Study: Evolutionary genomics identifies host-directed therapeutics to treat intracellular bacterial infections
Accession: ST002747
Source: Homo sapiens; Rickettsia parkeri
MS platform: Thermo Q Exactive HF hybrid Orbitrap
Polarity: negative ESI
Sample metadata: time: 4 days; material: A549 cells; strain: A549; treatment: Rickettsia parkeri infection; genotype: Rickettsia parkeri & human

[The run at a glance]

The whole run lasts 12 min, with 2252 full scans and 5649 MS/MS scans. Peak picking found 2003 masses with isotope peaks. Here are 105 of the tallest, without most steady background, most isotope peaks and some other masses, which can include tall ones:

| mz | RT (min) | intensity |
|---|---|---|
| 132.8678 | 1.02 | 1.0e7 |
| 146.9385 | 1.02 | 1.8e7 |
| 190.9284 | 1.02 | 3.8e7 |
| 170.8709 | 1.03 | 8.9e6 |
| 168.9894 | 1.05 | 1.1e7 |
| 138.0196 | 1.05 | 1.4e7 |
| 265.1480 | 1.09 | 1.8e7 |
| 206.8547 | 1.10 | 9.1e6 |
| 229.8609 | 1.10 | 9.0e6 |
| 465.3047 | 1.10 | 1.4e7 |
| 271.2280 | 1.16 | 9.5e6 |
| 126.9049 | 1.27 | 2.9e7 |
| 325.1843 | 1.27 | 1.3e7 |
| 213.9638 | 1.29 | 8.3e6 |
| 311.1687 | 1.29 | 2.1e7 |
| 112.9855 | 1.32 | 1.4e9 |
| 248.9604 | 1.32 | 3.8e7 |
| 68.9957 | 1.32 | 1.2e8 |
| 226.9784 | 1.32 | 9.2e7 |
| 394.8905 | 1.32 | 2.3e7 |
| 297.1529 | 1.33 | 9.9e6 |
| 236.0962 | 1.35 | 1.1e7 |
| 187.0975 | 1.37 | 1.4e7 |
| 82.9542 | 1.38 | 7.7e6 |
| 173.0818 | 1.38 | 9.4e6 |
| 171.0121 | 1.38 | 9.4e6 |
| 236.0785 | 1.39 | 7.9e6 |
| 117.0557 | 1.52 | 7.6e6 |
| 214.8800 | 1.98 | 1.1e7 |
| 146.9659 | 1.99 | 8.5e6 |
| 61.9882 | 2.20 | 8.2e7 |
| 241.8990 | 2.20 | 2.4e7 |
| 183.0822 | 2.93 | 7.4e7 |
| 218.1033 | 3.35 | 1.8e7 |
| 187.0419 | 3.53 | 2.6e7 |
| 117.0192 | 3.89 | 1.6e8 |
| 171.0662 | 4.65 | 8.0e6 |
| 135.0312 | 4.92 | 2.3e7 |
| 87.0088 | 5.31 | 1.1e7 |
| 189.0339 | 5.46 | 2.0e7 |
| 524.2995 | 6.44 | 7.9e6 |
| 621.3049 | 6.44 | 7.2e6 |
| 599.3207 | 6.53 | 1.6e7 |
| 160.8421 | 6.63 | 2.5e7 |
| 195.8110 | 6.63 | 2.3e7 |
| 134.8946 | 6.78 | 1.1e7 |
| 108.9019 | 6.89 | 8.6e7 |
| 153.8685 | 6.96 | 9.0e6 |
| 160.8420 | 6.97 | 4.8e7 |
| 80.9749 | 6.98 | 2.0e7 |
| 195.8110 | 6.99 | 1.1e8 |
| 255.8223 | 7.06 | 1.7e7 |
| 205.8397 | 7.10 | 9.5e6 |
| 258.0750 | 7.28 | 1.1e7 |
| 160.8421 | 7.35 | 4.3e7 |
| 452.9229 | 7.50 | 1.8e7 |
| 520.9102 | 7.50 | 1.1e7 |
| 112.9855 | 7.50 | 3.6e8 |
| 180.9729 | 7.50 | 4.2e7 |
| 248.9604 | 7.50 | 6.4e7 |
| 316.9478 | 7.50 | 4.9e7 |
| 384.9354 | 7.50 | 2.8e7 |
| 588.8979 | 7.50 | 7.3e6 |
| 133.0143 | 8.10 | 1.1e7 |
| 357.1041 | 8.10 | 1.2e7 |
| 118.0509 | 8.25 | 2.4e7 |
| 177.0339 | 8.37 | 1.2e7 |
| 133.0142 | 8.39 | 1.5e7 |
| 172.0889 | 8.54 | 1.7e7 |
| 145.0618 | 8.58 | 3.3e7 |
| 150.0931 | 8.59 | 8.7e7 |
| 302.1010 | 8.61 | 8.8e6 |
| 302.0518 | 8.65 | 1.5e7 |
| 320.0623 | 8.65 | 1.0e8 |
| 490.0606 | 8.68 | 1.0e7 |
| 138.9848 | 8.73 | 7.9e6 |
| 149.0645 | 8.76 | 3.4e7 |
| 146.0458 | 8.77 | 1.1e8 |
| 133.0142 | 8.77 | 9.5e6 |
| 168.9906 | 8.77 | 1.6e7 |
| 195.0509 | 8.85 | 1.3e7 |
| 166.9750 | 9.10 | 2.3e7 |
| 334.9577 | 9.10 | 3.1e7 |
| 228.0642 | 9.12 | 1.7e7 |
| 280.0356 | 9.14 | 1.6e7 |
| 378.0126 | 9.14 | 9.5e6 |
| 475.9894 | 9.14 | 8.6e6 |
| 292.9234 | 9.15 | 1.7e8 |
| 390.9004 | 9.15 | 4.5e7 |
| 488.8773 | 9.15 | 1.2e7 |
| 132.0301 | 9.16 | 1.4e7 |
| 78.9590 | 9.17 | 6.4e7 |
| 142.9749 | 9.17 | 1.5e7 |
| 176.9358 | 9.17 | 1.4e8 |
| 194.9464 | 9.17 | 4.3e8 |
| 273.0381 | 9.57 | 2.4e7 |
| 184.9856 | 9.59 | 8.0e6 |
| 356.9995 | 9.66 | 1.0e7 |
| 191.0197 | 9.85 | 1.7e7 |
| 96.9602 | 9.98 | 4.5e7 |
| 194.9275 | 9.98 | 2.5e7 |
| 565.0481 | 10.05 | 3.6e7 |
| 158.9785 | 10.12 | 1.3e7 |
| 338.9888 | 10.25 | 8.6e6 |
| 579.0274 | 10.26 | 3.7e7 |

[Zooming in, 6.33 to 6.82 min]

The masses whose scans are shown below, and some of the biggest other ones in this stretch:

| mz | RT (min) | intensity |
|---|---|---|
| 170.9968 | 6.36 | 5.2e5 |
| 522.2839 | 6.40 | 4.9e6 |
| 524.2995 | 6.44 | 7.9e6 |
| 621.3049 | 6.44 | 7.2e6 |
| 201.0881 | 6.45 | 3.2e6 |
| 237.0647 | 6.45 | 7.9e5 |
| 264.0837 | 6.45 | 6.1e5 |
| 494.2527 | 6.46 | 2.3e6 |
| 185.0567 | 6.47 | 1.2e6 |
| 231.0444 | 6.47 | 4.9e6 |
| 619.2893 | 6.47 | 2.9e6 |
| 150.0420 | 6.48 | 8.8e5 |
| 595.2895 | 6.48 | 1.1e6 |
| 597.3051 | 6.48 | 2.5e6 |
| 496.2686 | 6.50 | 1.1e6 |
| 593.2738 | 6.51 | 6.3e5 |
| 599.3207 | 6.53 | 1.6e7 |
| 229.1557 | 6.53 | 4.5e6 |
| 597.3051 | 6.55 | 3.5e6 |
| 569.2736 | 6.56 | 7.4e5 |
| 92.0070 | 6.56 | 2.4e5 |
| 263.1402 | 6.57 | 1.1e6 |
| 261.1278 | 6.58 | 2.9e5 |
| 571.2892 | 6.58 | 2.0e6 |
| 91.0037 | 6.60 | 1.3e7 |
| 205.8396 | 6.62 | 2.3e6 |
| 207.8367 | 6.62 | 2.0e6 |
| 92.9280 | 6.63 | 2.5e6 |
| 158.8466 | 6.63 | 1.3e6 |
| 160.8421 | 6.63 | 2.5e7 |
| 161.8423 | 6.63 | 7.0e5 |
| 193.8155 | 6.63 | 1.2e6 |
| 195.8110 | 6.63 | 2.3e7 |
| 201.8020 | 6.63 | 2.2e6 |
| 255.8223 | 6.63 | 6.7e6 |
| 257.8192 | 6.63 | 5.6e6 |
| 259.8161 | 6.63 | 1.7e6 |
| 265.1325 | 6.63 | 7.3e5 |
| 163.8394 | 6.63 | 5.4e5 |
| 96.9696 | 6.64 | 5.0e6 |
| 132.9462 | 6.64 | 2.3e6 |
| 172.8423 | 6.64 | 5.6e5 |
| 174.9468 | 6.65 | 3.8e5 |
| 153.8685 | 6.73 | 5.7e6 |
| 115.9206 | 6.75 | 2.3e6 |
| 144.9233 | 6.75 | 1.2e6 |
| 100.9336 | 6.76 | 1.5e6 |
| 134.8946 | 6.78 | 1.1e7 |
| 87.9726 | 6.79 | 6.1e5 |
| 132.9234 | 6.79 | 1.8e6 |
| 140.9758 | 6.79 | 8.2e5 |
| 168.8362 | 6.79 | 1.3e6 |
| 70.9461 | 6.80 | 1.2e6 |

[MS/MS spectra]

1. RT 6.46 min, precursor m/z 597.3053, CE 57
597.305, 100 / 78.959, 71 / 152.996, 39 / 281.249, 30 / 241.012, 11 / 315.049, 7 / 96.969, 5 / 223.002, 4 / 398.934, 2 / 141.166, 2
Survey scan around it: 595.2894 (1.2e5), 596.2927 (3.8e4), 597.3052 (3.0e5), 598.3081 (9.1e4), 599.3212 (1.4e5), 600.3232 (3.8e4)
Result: LPI 18:1, C27H51O12P, [M-H]-; lysophosphatidylinositol by its class-specific fragments.
Peak formulas, by exact mass: 78.959 O3P-; 96.969 H2O4P-; 152.996 C3H6O5P-; 223.002 C6H8O7P-; 241.012 C6H10O8P-; 281.249 C18H33O2-; 315.049 C9H16O10P-; 597.305 C27H50O12P- (precursor)

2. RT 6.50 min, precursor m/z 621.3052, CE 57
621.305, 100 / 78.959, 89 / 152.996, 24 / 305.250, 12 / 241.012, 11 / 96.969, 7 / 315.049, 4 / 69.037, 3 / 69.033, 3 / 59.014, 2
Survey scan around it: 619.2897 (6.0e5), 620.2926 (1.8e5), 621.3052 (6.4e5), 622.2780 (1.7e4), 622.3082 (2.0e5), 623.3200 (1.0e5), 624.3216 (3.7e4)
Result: Lipid: LPI 20:3 (C29H51O12P, [M-H]-).
Peak formulas, by exact mass: 78.959 O3P-; 96.969 H2O4P-; 152.996 C3H6O5P-; 241.012 C6H10O8P-; 305.250 C20H33O2-; 315.049 C9H16O10P-; 621.305 C29H50O12P- (precursor)

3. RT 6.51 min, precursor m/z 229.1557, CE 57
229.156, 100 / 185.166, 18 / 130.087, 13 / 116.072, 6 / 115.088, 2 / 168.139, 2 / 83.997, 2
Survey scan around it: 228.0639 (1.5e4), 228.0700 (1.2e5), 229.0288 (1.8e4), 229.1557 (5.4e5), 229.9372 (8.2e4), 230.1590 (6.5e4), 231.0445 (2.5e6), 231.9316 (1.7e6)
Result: Ion C11H21N2O3-, likely [M-H]- of C11H22N2O3; structure open. (p = 0.99). Likely class: Carboxylic acids and derivatives.
Peak formulas, by exact mass: 115.088 C5H11N2O-; 116.072 C5H10NO2-; 130.087 C6H12NO2-; 168.139 C10H18NO-; 185.166 C10H21N2O-; 229.156 C11H21N2O3- (precursor)
Candidates for C11H22N2O3 [M-H]-, with the chance of each: 24% Valylleucine, CC(C)CC(NC(=O)C(N)C(C)C)C(=O)O; 15% ValylIsoleucine, CCC(C)C(NC(=O)C(N)C(C)C)C(=O)O; 3% Leucylvaline, CC(C)CC(N)C(=O)NC(C(=O)O)C(C)C; 58% not listed

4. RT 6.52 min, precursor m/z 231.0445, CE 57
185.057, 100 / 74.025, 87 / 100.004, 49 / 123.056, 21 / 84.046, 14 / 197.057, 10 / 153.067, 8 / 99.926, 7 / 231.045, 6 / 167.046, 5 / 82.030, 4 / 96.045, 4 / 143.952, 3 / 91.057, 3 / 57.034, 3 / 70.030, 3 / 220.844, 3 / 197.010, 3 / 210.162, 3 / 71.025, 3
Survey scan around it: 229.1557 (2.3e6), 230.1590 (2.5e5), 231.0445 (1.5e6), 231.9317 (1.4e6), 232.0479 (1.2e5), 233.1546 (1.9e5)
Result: Ion C8H11N2O4S-, likely [M-H]- of C8H12N2O4S; structure open. (p = 0.97).
Peak formulas, by exact mass: 74.025 C2H4NO2-; 82.030 C4H4NO-; 84.046 C4H6NO-; 100.004 C3H2NO3-; 123.056 C6H7N2O-; 153.067 C7H9N2O2-; 167.046 C7H7N2O3-; 185.057 C7H9N2O4-; 197.057 C8H9N2O4-; 231.045 C8H11N2O4S- (precursor)

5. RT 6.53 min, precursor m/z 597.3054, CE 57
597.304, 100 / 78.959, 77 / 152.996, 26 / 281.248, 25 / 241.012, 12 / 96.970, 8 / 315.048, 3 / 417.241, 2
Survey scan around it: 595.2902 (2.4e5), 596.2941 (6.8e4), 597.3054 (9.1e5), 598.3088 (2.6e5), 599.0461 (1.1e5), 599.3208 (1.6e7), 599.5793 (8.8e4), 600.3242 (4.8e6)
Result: [M-H]- of LPI 18:1, C27H51O12P (rule-based lipid annotation). Double-bond position and branching are not determined.
Peak formulas, by exact mass: 78.959 O3P-; 96.970 H2O4P-; 152.996 C3H6O5P-; 241.012 C6H10O8P-; 281.248 C18H33O2-; 315.048 C9H16O10P-; 597.304 C27H50O12P- (precursor)

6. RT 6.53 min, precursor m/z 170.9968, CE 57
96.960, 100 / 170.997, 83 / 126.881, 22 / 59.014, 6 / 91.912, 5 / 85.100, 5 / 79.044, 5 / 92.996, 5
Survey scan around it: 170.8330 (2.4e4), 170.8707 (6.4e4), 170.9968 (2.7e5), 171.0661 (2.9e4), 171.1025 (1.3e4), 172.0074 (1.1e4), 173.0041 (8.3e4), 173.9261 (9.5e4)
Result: The ion is C3H7O6S-. (p = 0.99). Likely class: Organic sulfuric acids and derivatives.
Peak formulas, by exact mass: 59.014 C2H3O2-; 96.960 HO4S-; 170.997 C3H7O6S- (precursor)

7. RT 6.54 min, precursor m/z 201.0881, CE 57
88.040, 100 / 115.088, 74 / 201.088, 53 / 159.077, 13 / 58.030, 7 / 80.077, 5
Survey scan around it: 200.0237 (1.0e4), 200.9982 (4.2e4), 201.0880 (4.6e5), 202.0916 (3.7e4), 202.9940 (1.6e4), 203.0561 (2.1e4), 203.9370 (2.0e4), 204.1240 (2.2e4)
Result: The ion is C8H13N2O4-. (p = 0.95). Likely class: Carboxylic acids and derivatives.
Peak formulas, by exact mass: 58.030 C2H4NO-; 88.040 C3H6NO2-; 115.088 C5H11N2O-; 159.077 C6H11N2O3-; 201.088 C8H13N2O4- (precursor)

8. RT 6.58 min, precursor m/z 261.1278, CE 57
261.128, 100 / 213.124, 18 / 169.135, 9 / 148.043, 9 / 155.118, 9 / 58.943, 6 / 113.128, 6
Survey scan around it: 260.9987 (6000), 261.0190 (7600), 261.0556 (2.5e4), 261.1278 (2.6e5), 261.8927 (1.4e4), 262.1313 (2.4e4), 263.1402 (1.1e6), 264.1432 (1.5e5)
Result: [M-H]- of C11H22N2O3S; a weak lead is Leu-met, CSCCC(NC(=O)C(N)CC(C)C)C(=O)O or something close to it. (p = 0.52). Likely class: Carboxylic acids and derivatives.
Peak formulas, by exact mass: 148.043 C5H10NO2S-; 155.118 C8H15N2O-; 169.135 C9H17N2O-; 213.124 C10H17N2O3-; 261.128 C11H21N2O3S- (precursor)
Candidates for C11H22N2O3S [M-H]-, with the chance of each: 18% H-Ile-Met-OH, CCC(C)C(N)C(=O)NC(CCSC)C(=O)O; 18% Leu-met, CSCCC(NC(=O)C(N)CC(C)C)C(=O)O; 64% not listed

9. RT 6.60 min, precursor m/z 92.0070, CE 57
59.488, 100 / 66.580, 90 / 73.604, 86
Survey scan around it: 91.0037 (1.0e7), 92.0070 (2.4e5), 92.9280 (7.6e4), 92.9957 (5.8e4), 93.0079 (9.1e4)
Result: Best ion formula, uncertain: C2H3O4-. What was isolated is the M+1 isotope of that ion.

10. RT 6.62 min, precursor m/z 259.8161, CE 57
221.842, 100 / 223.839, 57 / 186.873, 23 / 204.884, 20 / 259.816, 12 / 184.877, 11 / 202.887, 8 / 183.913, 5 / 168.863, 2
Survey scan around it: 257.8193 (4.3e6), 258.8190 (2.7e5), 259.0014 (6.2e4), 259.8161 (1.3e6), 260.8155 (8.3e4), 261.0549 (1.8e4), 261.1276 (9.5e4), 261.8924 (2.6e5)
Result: Reads as inorganic or metal-containing ion. (p = 0.80)

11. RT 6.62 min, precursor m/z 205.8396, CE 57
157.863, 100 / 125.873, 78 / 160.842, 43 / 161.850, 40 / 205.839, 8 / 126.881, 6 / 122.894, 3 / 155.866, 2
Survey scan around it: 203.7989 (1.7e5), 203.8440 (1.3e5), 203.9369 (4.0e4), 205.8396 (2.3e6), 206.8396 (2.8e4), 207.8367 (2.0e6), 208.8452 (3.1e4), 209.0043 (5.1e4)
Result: Reads as inorganic or metal-containing ion. (p = 0.80)

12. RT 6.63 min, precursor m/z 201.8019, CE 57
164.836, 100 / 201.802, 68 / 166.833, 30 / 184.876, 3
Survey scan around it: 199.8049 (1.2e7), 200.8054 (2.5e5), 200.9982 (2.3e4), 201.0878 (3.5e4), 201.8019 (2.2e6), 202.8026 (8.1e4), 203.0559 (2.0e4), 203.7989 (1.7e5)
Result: Reads as inorganic or metal-containing ion. This scan alone may not settle the call. (p = 0.78)

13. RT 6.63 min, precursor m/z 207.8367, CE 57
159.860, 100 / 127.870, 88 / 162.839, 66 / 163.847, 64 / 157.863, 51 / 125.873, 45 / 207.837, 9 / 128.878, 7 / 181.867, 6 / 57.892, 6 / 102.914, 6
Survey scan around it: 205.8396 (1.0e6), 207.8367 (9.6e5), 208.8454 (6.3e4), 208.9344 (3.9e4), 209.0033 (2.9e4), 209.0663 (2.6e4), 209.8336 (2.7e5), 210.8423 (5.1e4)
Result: Reads as inorganic or metal-containing ion. (p = 0.80)

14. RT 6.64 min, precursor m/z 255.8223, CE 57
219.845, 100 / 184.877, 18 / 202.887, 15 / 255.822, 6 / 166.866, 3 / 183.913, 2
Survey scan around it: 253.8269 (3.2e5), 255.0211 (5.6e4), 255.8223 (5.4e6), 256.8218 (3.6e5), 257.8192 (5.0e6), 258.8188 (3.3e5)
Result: Reads as inorganic or metal-containing ion. (p = 0.80)

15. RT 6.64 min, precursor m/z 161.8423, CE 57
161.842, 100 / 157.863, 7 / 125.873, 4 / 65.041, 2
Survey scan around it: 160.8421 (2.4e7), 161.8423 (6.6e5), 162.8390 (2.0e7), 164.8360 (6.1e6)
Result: Reads as inorganic or metal-containing ion. This scan alone may not settle the call. (p = 0.78)

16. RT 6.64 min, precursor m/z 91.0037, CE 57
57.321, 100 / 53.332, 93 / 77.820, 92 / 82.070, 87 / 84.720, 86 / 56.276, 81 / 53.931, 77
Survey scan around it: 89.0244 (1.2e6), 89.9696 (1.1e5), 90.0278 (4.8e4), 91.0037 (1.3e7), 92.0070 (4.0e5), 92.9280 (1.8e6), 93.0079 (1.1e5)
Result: Best ion formula, uncertain: C2H3O4-. This scan alone may not settle the call. Some main peaks are unassigned, so the spectrum may be mixed.

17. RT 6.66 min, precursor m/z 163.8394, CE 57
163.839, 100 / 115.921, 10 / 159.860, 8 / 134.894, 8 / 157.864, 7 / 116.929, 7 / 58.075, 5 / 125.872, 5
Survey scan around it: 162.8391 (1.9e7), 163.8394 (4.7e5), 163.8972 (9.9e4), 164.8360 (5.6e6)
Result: Reads as inorganic or metal-containing ion. (p = 0.80)

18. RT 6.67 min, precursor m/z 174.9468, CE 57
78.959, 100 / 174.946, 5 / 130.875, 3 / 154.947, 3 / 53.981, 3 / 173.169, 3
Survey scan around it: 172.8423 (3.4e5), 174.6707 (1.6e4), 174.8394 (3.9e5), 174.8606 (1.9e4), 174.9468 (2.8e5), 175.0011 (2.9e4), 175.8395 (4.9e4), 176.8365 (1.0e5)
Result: Reads as inorganic or metal-containing ion. (p = 0.65) The spectrum may be mixed.

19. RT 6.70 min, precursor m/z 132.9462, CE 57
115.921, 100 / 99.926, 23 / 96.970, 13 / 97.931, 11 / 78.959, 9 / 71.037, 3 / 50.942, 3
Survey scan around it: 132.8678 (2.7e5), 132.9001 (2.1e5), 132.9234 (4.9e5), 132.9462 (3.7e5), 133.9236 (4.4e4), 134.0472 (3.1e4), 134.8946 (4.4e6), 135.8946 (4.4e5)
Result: Reads as inorganic or metal-containing ion. (p = 0.80) The spectrum may be mixed.

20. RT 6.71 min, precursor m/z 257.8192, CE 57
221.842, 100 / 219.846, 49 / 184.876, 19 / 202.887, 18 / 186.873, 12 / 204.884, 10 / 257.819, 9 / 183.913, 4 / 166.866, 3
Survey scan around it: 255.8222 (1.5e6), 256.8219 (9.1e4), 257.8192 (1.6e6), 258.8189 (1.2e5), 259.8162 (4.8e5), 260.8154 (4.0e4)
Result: Reads as inorganic or metal-containing ion. (p = 0.80)

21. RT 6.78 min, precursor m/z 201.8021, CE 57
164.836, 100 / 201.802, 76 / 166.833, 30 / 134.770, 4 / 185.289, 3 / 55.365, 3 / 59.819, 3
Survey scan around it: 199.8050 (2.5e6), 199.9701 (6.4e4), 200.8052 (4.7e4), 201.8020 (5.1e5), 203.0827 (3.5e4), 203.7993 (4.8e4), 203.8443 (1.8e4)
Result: Reads as inorganic or metal-containing ion. This scan alone may not settle the call. (p = 0.78)

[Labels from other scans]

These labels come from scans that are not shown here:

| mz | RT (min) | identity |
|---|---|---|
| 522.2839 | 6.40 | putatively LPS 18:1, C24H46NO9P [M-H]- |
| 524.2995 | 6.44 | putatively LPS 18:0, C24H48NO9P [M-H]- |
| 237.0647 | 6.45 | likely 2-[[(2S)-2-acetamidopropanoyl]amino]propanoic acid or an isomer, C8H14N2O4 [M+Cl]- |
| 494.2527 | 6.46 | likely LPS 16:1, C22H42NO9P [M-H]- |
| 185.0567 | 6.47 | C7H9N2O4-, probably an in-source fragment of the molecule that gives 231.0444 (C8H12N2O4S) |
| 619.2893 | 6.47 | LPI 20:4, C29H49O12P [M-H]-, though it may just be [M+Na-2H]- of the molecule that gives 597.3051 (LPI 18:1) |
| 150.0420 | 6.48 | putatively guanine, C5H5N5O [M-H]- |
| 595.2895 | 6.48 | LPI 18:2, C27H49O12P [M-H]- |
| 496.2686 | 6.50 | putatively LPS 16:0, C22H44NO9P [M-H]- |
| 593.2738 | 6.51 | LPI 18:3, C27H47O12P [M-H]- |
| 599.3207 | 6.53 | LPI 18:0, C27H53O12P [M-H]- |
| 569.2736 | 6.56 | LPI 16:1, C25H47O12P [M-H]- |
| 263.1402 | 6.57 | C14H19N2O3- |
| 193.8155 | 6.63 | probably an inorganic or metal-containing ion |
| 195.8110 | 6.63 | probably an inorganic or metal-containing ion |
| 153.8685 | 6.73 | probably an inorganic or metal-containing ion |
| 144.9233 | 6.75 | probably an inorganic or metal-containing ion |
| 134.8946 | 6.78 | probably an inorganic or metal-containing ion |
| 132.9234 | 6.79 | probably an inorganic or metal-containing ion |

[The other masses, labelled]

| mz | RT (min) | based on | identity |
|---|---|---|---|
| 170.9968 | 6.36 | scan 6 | C3H7O6S- |
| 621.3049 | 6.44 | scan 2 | LPI 20:3, C29H51O12P [M-H]- |
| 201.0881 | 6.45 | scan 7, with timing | probably [M-H]- of the molecule that gives 237.0647 (C8H14N2O4) |
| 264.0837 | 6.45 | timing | probably [M+NO3]- of the molecule that gives 237.0647 (C8H14N2O4) |
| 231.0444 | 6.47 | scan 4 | probably C8H12N2O4S [M-H]- |
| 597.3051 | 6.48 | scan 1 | LPI 18:1, C27H51O12P [M-H]- |
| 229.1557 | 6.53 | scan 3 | probably C11H22N2O3 [M-H]- |
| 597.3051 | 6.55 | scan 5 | LPI 18:1, C27H51O12P [M-H]- |
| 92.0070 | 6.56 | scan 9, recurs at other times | perhaps an isotope peak of C2H3O4- (perhaps background, or a peak's tail) |
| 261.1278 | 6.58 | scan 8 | tentatively Leu-met or an isomer, C11H22N2O3S [M-H]- |
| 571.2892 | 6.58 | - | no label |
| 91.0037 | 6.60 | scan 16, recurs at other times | tentatively C2H3O4- (the spectrum may be mixed) (perhaps background, or a peak's tail) |
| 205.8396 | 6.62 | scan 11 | probably an inorganic or metal-containing ion |
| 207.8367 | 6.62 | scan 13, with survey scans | probably an isotope peak of 205.8396 |
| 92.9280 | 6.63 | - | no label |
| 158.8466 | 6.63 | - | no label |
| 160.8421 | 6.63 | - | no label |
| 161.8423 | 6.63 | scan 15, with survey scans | probably an isotope peak of 160.8421 |
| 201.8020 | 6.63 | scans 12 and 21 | probably an inorganic or metal-containing ion |
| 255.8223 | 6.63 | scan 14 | probably an inorganic or metal-containing ion |
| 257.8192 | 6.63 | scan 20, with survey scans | probably an isotope peak of 255.8223 |
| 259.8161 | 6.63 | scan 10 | probably an inorganic or metal-containing ion |
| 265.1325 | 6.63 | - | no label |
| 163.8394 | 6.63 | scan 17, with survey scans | probably an isotope peak of 160.8421 |
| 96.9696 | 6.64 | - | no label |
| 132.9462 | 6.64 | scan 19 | probably an inorganic or metal-containing ion |
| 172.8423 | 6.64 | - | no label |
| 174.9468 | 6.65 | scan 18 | probably an inorganic or metal-containing ion |
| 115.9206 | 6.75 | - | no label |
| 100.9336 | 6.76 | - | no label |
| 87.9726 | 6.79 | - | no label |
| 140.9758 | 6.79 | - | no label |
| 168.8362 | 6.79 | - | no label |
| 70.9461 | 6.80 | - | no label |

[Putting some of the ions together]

- At 6.45 min, 3 masses probably come from one molecule, likely 2-[[(2S)-2-acetamidopropanoyl]amino]propanoic acid or an isomer (C8H14N2O4): 237.0647 [M+Cl]-, 201.0881 [M-H]- and 264.0837 [M+NO3]-.
- At 6.47 min, 2 masses probably come from one molecule, C8H12N2O4S: 231.0444 [M-H]- and 185.0567 fragment.